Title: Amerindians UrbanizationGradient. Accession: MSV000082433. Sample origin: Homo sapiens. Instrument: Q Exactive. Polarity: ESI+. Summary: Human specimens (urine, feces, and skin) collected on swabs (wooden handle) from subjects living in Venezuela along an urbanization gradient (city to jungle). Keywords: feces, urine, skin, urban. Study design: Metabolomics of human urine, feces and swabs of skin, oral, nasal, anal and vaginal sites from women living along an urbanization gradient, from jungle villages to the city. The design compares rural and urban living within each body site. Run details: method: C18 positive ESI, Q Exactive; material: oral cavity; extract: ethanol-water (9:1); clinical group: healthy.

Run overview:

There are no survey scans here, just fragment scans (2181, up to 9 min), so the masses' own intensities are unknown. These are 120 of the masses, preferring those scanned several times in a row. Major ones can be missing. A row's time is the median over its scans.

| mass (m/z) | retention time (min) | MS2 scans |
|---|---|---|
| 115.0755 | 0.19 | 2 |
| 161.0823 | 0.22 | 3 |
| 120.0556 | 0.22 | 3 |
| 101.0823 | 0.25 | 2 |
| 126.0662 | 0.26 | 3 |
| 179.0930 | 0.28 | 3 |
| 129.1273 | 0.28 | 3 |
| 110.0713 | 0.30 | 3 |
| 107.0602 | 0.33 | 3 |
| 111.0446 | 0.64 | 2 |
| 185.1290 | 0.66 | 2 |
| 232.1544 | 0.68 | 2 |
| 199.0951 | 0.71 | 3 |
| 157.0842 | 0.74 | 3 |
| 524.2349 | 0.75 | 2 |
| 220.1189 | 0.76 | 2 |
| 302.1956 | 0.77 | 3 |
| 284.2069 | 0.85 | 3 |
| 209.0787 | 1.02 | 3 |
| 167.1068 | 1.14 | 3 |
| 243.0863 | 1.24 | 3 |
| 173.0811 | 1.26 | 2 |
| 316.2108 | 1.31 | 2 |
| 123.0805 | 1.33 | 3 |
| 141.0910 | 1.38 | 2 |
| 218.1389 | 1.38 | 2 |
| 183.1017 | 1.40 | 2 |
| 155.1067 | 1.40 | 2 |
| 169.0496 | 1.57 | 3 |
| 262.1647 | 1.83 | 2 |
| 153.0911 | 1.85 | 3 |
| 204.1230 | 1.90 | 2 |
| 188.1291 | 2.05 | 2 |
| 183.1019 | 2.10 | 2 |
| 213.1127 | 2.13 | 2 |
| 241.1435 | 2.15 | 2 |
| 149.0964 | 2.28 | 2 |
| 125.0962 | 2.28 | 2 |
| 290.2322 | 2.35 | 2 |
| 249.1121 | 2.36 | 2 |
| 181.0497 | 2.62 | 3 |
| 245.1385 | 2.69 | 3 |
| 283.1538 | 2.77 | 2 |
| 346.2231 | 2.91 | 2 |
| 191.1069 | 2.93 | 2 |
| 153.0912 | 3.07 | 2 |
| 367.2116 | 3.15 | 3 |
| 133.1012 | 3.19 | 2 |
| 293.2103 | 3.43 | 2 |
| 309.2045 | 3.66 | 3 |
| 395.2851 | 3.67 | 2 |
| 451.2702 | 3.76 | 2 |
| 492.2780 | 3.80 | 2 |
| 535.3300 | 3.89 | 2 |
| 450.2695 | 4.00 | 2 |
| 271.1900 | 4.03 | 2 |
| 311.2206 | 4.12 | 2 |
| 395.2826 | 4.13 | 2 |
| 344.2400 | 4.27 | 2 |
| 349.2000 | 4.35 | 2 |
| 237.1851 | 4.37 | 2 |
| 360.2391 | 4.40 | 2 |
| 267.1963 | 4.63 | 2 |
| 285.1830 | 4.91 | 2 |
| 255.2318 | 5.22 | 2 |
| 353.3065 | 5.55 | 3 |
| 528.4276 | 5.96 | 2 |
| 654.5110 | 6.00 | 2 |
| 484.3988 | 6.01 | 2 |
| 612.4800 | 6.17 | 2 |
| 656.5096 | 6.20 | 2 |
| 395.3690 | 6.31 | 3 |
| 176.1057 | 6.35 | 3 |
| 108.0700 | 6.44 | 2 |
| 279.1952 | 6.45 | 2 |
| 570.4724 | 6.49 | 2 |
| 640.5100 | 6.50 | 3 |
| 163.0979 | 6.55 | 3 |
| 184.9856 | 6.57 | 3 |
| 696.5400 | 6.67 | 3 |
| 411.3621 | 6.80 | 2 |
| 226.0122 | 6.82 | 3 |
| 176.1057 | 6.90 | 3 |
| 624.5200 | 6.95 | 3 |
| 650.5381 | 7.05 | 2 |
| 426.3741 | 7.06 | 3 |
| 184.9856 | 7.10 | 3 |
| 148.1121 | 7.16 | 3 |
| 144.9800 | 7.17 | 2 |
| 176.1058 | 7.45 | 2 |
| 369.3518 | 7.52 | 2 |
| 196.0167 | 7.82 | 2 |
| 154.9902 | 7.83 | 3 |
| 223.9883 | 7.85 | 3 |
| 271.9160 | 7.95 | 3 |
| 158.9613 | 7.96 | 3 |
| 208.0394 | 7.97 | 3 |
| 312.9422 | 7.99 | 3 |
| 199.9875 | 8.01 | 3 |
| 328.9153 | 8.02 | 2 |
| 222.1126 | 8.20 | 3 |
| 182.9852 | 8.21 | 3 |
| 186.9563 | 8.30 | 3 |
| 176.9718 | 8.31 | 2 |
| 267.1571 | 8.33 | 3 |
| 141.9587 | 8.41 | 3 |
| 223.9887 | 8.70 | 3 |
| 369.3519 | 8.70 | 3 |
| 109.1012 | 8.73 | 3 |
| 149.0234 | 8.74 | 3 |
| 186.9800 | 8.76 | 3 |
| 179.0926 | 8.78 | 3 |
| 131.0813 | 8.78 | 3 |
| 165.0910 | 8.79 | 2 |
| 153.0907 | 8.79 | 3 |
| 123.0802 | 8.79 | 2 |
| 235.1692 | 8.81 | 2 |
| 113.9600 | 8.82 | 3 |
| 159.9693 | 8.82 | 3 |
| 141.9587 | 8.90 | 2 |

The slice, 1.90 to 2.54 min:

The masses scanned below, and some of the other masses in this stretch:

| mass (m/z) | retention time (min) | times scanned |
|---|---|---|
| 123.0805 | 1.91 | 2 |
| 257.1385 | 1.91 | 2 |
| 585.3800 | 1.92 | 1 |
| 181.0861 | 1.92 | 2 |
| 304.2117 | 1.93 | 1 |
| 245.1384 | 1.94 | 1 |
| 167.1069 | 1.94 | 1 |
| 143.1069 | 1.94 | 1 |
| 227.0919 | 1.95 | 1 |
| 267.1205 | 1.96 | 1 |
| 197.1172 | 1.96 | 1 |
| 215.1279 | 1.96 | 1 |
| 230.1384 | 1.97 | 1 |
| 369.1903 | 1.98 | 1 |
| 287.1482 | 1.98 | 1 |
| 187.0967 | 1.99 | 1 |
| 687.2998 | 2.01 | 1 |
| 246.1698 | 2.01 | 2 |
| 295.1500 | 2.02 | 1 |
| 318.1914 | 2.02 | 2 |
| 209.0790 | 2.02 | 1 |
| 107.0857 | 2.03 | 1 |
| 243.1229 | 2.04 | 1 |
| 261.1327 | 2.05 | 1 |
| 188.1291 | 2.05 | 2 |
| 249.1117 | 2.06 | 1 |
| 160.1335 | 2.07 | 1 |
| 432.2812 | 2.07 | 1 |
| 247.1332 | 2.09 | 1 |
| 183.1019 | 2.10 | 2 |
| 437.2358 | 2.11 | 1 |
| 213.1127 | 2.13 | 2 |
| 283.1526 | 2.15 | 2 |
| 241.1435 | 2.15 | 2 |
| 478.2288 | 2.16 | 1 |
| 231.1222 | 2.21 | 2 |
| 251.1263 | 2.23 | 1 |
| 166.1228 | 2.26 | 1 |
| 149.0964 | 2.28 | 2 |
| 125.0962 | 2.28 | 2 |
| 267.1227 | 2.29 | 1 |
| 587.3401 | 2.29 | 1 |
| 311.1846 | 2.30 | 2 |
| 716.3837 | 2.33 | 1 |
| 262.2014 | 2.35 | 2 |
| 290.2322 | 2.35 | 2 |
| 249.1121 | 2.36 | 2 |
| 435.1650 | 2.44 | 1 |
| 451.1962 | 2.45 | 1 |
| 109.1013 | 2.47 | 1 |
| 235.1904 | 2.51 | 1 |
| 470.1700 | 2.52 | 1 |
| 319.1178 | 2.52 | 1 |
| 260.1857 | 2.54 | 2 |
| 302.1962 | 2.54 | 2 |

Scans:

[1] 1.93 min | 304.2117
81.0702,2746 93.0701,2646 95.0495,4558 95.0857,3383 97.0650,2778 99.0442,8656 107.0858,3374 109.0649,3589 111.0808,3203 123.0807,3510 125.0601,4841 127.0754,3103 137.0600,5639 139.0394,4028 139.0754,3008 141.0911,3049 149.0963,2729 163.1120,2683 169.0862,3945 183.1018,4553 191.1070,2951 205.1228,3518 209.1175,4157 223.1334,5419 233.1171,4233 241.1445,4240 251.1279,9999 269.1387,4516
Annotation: Composition C15H30NO5+; not identified further. A better scan would help confirm this. Estimated probability 0.90.
Peak formulas, by exact mass:
81.0702: C6H9+
93.0701: C7H9+
95.0495: C6H7O+
95.0857: C7H11+
97.0650: C6H9O+
99.0442: C5H7O2+
107.0858: C8H11+
109.0649: C7H9O+
111.0808: C7H11O+
125.0601: C7H9O2+
127.0754: C7H11O2+
137.0600: C8H9O2+
139.0394: C7H7O3+
139.0754: C8H11O2+
141.0911: C8H13O2+
149.0963: C10H13O+
163.1120: C11H15O+
191.1070: C12H15O2+
205.1228: C13H17O2+
209.1175: C12H17O3+
223.1334: C13H19O3+
241.1445: C13H21O4+

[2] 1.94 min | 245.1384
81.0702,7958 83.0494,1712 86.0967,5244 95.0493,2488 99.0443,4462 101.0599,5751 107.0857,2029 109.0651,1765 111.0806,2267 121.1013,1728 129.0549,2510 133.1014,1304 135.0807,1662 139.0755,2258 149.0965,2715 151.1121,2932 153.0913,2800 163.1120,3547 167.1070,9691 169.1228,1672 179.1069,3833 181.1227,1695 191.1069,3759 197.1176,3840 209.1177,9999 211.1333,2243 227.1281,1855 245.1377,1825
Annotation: Precursor loses H2O to 227.1281, 2 H2O to 209.1177, 3 H2O to 191.1069, CH2O2 + H2O to 181.1227. Small ions: 107.0857 C8H11+, 86.0967 C5H12N+, 81.0702 C6H9+. Commonly read as 86.0967 (leucine or isoleucine immonium), though other structures fit.

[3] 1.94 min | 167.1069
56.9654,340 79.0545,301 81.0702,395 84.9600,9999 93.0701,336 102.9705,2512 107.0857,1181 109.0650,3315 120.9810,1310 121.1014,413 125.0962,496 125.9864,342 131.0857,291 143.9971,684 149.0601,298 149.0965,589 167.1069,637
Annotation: Likely formula C10H14O2 ([M+H]+, ion C10H15O2+). Some main peaks are unassigned, so the spectrum may be mixed.

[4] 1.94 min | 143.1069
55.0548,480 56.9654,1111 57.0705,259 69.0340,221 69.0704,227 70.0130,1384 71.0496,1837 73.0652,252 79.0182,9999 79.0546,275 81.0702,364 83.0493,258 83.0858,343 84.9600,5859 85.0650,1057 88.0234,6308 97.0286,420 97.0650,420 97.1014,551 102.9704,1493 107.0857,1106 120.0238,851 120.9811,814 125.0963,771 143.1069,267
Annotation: Likely formula C8H14O2 ([M+H]+, ion C8H15O2+). Some main peaks are unassigned, so the spectrum may be mixed.

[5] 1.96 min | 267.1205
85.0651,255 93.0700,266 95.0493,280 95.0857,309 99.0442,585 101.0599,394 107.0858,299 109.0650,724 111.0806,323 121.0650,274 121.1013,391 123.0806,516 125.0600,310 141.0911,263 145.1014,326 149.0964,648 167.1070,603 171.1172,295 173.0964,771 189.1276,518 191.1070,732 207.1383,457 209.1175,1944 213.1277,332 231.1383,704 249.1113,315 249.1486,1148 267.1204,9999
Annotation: Likely formula C12H20O5 ([M+Na]+, ion C12H20NaO5+). Estimated probability 0.87.
Peak formulas, by exact mass:
85.0651: C5H9O+
93.0700: C7H9+
95.0493: C6H7O+
95.0857: C7H11+
99.0442: C5H7O2+
101.0599: C5H9O2+
107.0858: C8H11+
109.0650: C7H9O+
111.0806: C7H11O+
121.0650: C8H9O+
125.0600: C7H9O2+
141.0911: C8H13O2+
145.1014: C11H13+
149.0964: C10H13O+
167.1070: C10H15O2+
173.0964: C12H13O+
191.1070: C12H15O2+
209.1175: C12H17O3+
249.1113: C12H18NaO4+ (H2O lost)
267.1204: C12H20NaO5+ precursor

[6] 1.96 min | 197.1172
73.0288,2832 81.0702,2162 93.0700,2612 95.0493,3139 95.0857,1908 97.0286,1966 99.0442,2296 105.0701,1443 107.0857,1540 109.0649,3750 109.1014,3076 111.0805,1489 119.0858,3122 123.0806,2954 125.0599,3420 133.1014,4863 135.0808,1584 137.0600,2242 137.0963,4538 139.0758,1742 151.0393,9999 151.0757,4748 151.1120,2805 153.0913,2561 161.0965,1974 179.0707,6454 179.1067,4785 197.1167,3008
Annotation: Composition C11H17O3+; not identified further. Estimated probability 1.00.
Peak formulas, by exact mass:
73.0288: C3H5O2+
81.0702: C6H9+
93.0700: C7H9+
95.0493: C6H7O+
95.0857: C7H11+
97.0286: C5H5O2+
99.0442: C5H7O2+ (C6H10O lost)
105.0701: C8H9+ (C3H8O3 lost)
107.0857: C8H11+ (C3H6O3 lost)
109.0649: C7H9O+ (C4H8O2 lost)
109.1014: C8H13+ (C3H4O3 lost)
111.0805: C7H11O+ (C4H6O2 lost)
119.0858: C9H11+ (C2H6O3 lost)
125.0599: C7H9O2+ (C4H8O lost)
135.0808: C9H11O+ (C2H6O2 lost)
137.0600: C8H9O2+ (C3H8O lost)
137.0963: C9H13O+ (C2H4O2 lost)
139.0758: C8H11O2+ (C3H6O lost)
151.0757: C9H11O2+ (C2H6O lost)
151.1120: C10H15O+ (CH2O2 lost)
153.0913: C9H13O2+ (C2H4O lost)
161.0965: C11H13O+ (2 H2O lost)
179.1067: C11H15O2+ (H2O lost)
197.1167: C11H17O3+ precursor

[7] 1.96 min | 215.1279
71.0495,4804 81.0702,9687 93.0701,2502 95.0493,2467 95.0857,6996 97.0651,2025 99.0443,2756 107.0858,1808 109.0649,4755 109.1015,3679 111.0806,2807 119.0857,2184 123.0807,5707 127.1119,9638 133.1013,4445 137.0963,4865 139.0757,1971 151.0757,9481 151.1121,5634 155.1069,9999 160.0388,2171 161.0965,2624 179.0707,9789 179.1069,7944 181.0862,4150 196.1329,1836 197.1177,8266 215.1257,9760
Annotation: Precursor loses H2O to 197.1177, 2 H2O to 179.1069, C2H4O2 to 155.1069, CH2O2 + H2O to 151.1121. Small ions: 109.1015 C8H13+, 107.0858 C8H11+, 95.0857 C7H11+, 93.0701 C7H9+, 81.0702 C6H9+.

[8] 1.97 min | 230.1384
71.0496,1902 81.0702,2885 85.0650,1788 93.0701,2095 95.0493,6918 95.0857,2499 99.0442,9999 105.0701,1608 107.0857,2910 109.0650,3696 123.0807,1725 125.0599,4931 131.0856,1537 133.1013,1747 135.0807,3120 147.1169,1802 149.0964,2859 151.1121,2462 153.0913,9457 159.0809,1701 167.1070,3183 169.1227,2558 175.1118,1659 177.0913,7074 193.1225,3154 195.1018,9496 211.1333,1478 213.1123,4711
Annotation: Composition C11H20NO4+; not identified further. A better scan would help confirm this. Estimated probability 0.97.
Peak formulas, by exact mass:
71.0496: C4H7O+
81.0702: C6H9+
85.0650: C5H9O+
93.0701: C7H9+
95.0493: C6H7O+
95.0857: C7H11+
99.0442: C5H7O2+
105.0701: C8H9+
107.0857: C8H11+
109.0650: C7H9O+
125.0599: C7H9O2+
131.0856: C10H11+
135.0807: C9H11O+
149.0964: C10H13O+
151.1121: C10H15O+ (CH5NO3 lost)
153.0913: C9H13O2+ (C2H7NO2 lost)
159.0809: C11H11O+
167.1070: C10H15O2+ (CH5NO2 lost)
169.1227: C10H17O2+ (CH3NO2 lost)
177.0913: C11H13O2+ (2 H2O + NH3 lost)
195.1018: C11H15O3+ (H2O + NH3 lost)
213.1123: C11H17O4+ (NH3 lost)

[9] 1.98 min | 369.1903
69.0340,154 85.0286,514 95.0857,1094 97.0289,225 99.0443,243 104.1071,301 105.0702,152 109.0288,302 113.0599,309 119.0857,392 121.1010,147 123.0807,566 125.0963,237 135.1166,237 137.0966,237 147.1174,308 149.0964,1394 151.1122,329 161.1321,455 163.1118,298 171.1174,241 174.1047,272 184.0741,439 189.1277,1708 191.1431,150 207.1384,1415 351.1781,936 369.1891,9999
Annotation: Best ion formula, uncertain: C19H29O7+. A better scan would help confirm this. Estimated probability 0.85.
Peak formulas, by exact mass:
69.0340: C4H5O+
85.0286: C4H5O2+
95.0857: C7H11+
97.0289: C5H5O2+
99.0443: C5H7O2+
105.0702: C8H9+
109.0288: C6H5O2+
113.0599: C6H9O2+
119.0857: C9H11+
135.1166: C10H15+
137.0966: C9H13O+
147.1174: C11H15+
149.0964: C10H13O+
151.1122: C10H15O+
161.1321: C12H17+
163.1118: C11H15O+
171.1174: C13H15+
174.1047: C12H14O+•
189.1277: C13H17O+
191.1431: C13H19O+
207.1384: C13H19O2+
369.1891: C19H29O7+ precursor

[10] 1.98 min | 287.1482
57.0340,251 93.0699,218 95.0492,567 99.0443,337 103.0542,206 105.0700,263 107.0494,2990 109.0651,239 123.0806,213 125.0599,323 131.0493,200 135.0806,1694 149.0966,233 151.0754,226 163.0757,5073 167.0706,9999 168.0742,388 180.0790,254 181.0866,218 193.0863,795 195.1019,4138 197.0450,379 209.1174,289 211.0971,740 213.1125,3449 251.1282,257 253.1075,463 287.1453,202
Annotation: Likely formula C14H22O6 ([M+H]+, ion C14H23O6+). Estimated probability 0.86.
Peak formulas, by exact mass:
95.0492: C6H7O+
107.0494: C7H7O+
135.0806: C9H11O+
167.0706: C9H11O3+
193.0863: C11H13O3+
195.1019: C11H15O3+ (C3H8O3 lost)
211.0971: C11H15O4+ (C3H8O2 lost)
213.1125: C11H17O4+ (C3H6O2 lost)
253.1075: C13H17O5+
Chance of each structure for C14H22O6 [M+H]+:
COc1cc(CCCO)cc(OC)c1OC(CO)CO: 0.14
none of these: 0.86

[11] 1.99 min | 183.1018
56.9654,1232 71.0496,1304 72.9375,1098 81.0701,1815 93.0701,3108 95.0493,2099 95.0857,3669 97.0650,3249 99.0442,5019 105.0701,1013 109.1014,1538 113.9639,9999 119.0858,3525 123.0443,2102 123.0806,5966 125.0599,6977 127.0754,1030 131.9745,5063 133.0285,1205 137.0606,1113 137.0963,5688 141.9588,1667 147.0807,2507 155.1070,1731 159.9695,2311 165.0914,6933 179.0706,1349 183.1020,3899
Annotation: Likely formula C10H14O3 ([M+H]+, ion C10H15O3+). Estimated probability 0.83.
Peak formulas, by exact mass:
71.0496: C4H7O+
81.0701: C6H9+
93.0701: C7H9+ (C3H6O3 lost)
95.0493: C6H7O+ (C4H8O2 lost)
95.0857: C7H11+ (C3H4O3 lost)
97.0650: C6H9O+ (C4H6O2 lost)
99.0442: C5H7O2+ (C5H8O lost)
105.0701: C8H9+ (C2H6O3 lost)
109.1014: C8H13+ (C2H2O3 lost)
119.0858: C9H11+ (CH2O2 + H2O lost)
123.0443: C7H7O2+ (C3H8O lost)
125.0599: C7H9O2+ (C3H6O lost)
127.0754: C7H11O2+ (C3H4O lost)
137.0606: C8H9O2+ (C2H6O lost)
137.0963: C9H13O+ (CH2O2 lost)
147.0807: C10H11O+ (2 H2O lost)
155.1070: C9H15O2+ (CO lost)
165.0914: C10H13O2+ (H2O lost)
183.1020: C10H15O3+ precursor

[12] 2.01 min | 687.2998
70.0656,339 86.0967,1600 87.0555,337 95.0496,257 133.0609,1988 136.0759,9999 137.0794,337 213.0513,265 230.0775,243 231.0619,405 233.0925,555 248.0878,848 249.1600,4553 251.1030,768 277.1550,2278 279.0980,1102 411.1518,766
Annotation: Likely formula C32H42N6O11 ([M+H]+, ion C32H43N6O11+). Estimated probability 1.00.
Peak formulas, by exact mass:
86.0967: C5H12N+
133.0609: C4H9N2O3+
136.0759: C8H10NO+
233.0925: C12H13N2O3+
248.0878: C8H14N3O6+
249.1600: C14H21N2O2+
277.1550: C15H21N2O3+
411.1518: C17H23N4O8+

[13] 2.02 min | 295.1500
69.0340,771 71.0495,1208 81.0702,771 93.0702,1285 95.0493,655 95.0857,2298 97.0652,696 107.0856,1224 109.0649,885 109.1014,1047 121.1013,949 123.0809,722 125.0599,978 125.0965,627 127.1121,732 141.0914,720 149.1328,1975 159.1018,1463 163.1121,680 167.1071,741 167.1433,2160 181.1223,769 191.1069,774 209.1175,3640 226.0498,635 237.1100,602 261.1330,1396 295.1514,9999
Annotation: Best ion formula, uncertain: C14H24NaO5+. Estimated probability 0.56.
Peak formulas, by exact mass:
69.0340: C4H5O+
71.0495: C4H7O+
81.0702: C6H9+
93.0702: C7H9+
95.0493: C6H7O+
95.0857: C7H11+
97.0652: C6H9O+
107.0856: C8H11+
109.0649: C7H9O+
109.1014: C8H13+
125.0599: C7H9O2+
127.1121: C8H15O+
141.0914: C8H13O2+
149.1328: C11H17+
159.1018: C8H15O3+
163.1121: C11H15O+
167.1071: C10H15O2+
167.1433: C11H19O+
181.1223: C11H17O2+
191.1069: C12H15O2+
209.1175: C12H17O3+
237.1100: C11H18NaO4+ (C3H6O lost)
295.1514: C14H24NaO5+ precursor

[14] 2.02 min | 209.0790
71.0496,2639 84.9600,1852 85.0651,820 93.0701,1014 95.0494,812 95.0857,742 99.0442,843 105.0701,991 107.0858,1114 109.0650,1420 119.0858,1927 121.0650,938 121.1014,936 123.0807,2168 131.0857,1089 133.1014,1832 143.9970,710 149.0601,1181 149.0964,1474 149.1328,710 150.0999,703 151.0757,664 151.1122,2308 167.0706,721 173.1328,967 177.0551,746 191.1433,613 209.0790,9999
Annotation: Small ions: 107.0858 C8H11+, 95.0857 C7H11+, 93.0701 C7H9+.

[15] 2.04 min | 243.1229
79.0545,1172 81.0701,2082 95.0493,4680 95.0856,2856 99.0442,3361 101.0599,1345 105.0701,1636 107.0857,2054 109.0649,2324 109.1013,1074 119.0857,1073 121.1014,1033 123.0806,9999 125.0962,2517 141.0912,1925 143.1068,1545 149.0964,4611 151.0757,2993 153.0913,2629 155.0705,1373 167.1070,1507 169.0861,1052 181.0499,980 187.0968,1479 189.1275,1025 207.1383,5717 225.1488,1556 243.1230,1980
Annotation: Likely formula C12H18O5 ([M+H]+, ion C12H19O5+). Estimated probability 0.87.
Peak formulas, by exact mass:
79.0545: C6H7+
81.0701: C6H9+
95.0493: C6H7O+
95.0856: C7H11+
99.0442: C5H7O2+
101.0599: C5H9O2+
105.0701: C8H9+
107.0857: C8H11+
109.0649: C7H9O+
109.1013: C8H13+
119.0857: C9H11+
141.0912: C8H13O2+
143.1068: C8H15O2+
149.0964: C10H13O+ (C2H6O4 lost)
151.0757: C9H11O2+ (C3H8O3 lost)
153.0913: C9H13O2+ (C3H6O3 lost)
155.0705: C8H11O3+ (C4H8O2 lost)
167.1070: C10H15O2+ (C2H4O3 lost)
169.0861: C9H13O3+ (C3H6O2 lost)
181.0499: C9H9O4+
187.0968: C9H15O4+ (C3H4O lost)
243.1230: C12H19O5+ precursor

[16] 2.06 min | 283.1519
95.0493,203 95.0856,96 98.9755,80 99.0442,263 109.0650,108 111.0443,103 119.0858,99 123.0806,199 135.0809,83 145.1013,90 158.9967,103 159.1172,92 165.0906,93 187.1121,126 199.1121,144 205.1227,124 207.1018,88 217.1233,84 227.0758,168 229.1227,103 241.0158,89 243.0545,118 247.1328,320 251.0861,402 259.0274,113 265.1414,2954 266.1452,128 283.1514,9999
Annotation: Precursor loses H2O to 265.1414.

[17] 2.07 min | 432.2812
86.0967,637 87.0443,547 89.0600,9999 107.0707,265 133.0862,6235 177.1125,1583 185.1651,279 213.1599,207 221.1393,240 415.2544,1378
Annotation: Likely Nonaethylene glycol, OCCOCCOCCOCCOCCOCCOCCOCCOCCO (C18H38O10, [M+NH4]+). Estimated probability 0.88. Likely class: Organooxygen compounds.
Peak formulas, by exact mass:
87.0443: C4H7O2+
89.0600: C4H9O2+
177.1125: C8H17O4+
415.2544: C18H39O10+ (NH3 lost)
Chance of each structure for C18H38O10 [M+NH4]+:
Nonaethylene glycol, OCCOCCOCCOCCOCCOCCOCCOCCOCCO: 0.88
none of these: 0.12

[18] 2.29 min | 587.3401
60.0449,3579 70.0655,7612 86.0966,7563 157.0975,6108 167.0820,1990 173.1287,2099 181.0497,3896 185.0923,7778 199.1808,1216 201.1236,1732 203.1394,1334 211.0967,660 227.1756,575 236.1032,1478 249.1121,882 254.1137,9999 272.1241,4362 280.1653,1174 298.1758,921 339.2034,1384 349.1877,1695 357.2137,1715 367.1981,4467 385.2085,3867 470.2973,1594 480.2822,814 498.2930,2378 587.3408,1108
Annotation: Likely formula C26H46N6O9 ([M+H]+, ion C26H47N6O9+). Estimated probability 0.99. Likely class: Polypeptides.
Peak formulas, by exact mass:
60.0449: C2H6NO+
70.0655: C4H8N+
86.0966: C5H12N+
157.0975: C7H13N2O2+
167.0820: C8H11N2O2+
173.1287: C8H17N2O2+
181.0497: C9H9O4+
185.0923: C8H13N2O3+
199.1808: C11H23N2O+
201.1236: C9H17N2O3+
203.1394: C9H19N2O3+
227.1756: C12H23N2O2+
236.1032: C11H14N3O3+
249.1121: C14H17O4+
254.1137: C11H16N3O4+
272.1241: C11H18N3O5+
280.1653: C14H22N3O3+
298.1758: C14H24N3O4+
385.2085: C17H29N4O6+
470.2973: C22H40N5O6+
480.2822: C23H38N5O6+
498.2930: C23H40N5O7+ (C3H7NO2 lost)
587.3408: C26H47N6O9+ precursor

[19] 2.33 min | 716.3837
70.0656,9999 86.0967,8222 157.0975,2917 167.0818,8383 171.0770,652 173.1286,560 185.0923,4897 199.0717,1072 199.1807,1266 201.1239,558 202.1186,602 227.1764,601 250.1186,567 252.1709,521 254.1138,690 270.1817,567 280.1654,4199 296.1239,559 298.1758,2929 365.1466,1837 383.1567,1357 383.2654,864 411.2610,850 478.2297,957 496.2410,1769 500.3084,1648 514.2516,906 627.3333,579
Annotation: Likely formula C31H53N7O12 ([M+H]+, ion C31H54N7O12+). Estimated probability 0.98. Likely class: Polypeptides.
Peak formulas, by exact mass:
70.0656: C4H8N+
86.0967: C5H12N+
157.0975: C7H13N2O2+
167.0818: C8H11N2O2+
171.0770: C7H11N2O3+
173.1286: C8H17N2O2+
185.0923: C8H13N2O3+
199.1807: C11H23N2O+
201.1239: C9H17N2O3+
202.1186: C8H16N3O3+
227.1764: C12H23N2O2+
250.1186: C12H16N3O3+
252.1709: C13H22N3O2+
270.1817: C13H24N3O3+
280.1654: C14H22N3O3+
298.1758: C14H24N3O4+
514.2516: C22H36N5O9+
627.3333: C28H47N6O10+ (C3H7NO2 lost)

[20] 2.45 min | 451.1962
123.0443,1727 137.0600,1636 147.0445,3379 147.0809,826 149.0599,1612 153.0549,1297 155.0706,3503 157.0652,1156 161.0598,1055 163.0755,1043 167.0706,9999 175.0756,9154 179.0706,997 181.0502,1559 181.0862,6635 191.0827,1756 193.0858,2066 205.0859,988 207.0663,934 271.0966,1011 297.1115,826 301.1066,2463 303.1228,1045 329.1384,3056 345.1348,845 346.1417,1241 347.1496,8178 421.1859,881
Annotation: Likely formula C23H30O9 ([M+H]+, ion C23H31O9+). Estimated probability 0.92.
Peak formulas, by exact mass:
123.0443: C7H7O2+
137.0600: C8H9O2+
147.0445: C9H7O2+
147.0809: C10H11O+
149.0599: C9H9O2+
153.0549: C8H9O3+
155.0706: C8H11O3+
157.0652: C11H9O+
161.0598: C10H9O2+
163.0755: C10H11O2+
167.0706: C9H11O3+
175.0756: C11H11O2+
179.0706: C10H11O3+
181.0502: C9H9O4+
181.0862: C10H13O3+
193.0858: C11H13O3+
205.0859: C12H13O3+
207.0663: C11H11O4+
271.0966: C16H15O4+
301.1066: C17H17O5+
303.1228: C17H19O5+
329.1384: C19H21O5+
345.1348: C19H21O6+
346.1417: C19H22O6+•
347.1496: C19H23O6+
421.1859: C22H29O8+ (CH2O lost)

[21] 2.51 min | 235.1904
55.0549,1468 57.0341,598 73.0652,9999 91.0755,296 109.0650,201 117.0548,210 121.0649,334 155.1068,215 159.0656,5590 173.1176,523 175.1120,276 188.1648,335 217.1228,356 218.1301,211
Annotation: Composition C12H27O4+; not identified further. Estimated probability 0.96.
Peak formulas, by exact mass:
55.0549: C4H7+
57.0341: C3H5O+
73.0652: C4H9O+
173.1176: C9H17O3+

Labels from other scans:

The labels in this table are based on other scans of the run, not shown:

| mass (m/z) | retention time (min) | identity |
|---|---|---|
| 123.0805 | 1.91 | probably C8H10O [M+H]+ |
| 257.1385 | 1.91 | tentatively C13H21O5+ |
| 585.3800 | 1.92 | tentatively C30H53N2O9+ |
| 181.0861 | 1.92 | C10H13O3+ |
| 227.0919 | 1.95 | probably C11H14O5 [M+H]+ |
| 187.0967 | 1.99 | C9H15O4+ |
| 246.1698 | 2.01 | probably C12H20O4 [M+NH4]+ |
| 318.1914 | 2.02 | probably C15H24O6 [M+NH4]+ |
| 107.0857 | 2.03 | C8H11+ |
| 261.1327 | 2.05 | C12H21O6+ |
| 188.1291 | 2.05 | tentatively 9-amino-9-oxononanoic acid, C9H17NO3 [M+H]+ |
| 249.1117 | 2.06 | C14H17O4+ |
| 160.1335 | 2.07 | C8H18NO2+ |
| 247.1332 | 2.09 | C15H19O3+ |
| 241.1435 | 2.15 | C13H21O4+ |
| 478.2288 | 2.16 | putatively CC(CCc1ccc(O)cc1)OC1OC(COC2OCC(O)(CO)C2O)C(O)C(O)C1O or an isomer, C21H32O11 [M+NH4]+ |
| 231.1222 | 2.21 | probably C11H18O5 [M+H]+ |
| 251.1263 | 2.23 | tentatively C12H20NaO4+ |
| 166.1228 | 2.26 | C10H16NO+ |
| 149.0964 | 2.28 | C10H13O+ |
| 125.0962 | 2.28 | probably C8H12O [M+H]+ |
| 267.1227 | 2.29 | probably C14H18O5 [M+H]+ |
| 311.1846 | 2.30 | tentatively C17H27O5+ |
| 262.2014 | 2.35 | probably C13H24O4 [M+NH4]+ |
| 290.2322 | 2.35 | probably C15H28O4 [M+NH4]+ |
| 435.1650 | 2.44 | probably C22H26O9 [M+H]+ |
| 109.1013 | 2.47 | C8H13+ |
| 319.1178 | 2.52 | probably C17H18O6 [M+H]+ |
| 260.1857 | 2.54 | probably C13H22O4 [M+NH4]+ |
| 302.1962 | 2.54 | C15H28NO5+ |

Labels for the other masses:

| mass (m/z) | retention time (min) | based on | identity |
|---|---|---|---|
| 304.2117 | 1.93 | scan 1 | probably C15H30NO5+ |
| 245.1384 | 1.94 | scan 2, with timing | probably [M+H]+ of the molecule that gives 267.1205 (C12H20O5) |
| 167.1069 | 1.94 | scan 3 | probably C10H14O2 [M+H]+ (the spectrum may be mixed) |
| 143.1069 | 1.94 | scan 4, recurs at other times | probably C8H14O2 [M+H]+ (the spectrum may be mixed) (perhaps background, or a peak's tail) |
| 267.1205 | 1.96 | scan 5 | probably C12H20O5 [M+Na]+ |
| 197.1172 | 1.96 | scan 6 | C11H17O3+ |
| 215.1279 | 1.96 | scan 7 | unassigned |
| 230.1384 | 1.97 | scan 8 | probably C11H20NO4+ |
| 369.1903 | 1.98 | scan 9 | tentatively C19H29O7+ |
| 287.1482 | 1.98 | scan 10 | probably C14H22O6 [M+H]+ |
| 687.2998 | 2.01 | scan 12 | probably C32H42N6O11 [M+H]+ |
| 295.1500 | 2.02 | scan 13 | tentatively C14H24NaO5+ |
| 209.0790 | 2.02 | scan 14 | unassigned |
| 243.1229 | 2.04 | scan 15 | probably C12H18O5 [M+H]+ |
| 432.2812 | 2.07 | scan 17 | likely Nonaethylene glycol, C18H38O10 [M+NH4]+, usually a lab contaminant |
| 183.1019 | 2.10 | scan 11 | probably C10H14O3 [M+H]+ |
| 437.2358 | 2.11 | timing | probably [M+Na]+ of the molecule that gives 432.2812 (likely Nonaethylene glycol), usually a lab contaminant |
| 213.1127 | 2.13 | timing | probably [M+H-H2O]+ of the molecule that gives 231.1222 (C11H18O5) |
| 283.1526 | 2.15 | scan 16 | unassigned |
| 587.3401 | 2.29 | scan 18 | probably C26H46N6O9 [M+H]+ |
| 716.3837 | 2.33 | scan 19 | probably C31H53N7O12 [M+H]+ |
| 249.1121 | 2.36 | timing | probably [M+H-H2O]+ of the molecule that gives 267.1227 (C14H18O5) |
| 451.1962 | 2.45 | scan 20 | probably C23H30O9 [M+H]+ |
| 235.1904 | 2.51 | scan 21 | C12H27O4+ |
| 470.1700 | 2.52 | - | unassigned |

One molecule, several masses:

- At 1.96 min, 2 masses probably come from one molecule, C12H20O5: 267.1205 [M+Na]+ and 245.1384 [M+H]+.
- At 2.07 min, 2 masses probably come from one molecule, likely Nonaethylene glycol (C18H38O10), usually a lab contaminant: 432.2812 [M+NH4]+ and 437.2358 [M+Na]+.
- At 2.21 min, 2 masses probably come from one molecule, C11H18O5: 231.1222 [M+H]+ and 213.1127 [M+H-H2O]+.
- At 2.29 min, 2 masses probably come from one molecule, C14H18O5: 267.1227 [M+H]+ and 249.1121 [M+H-H2O]+.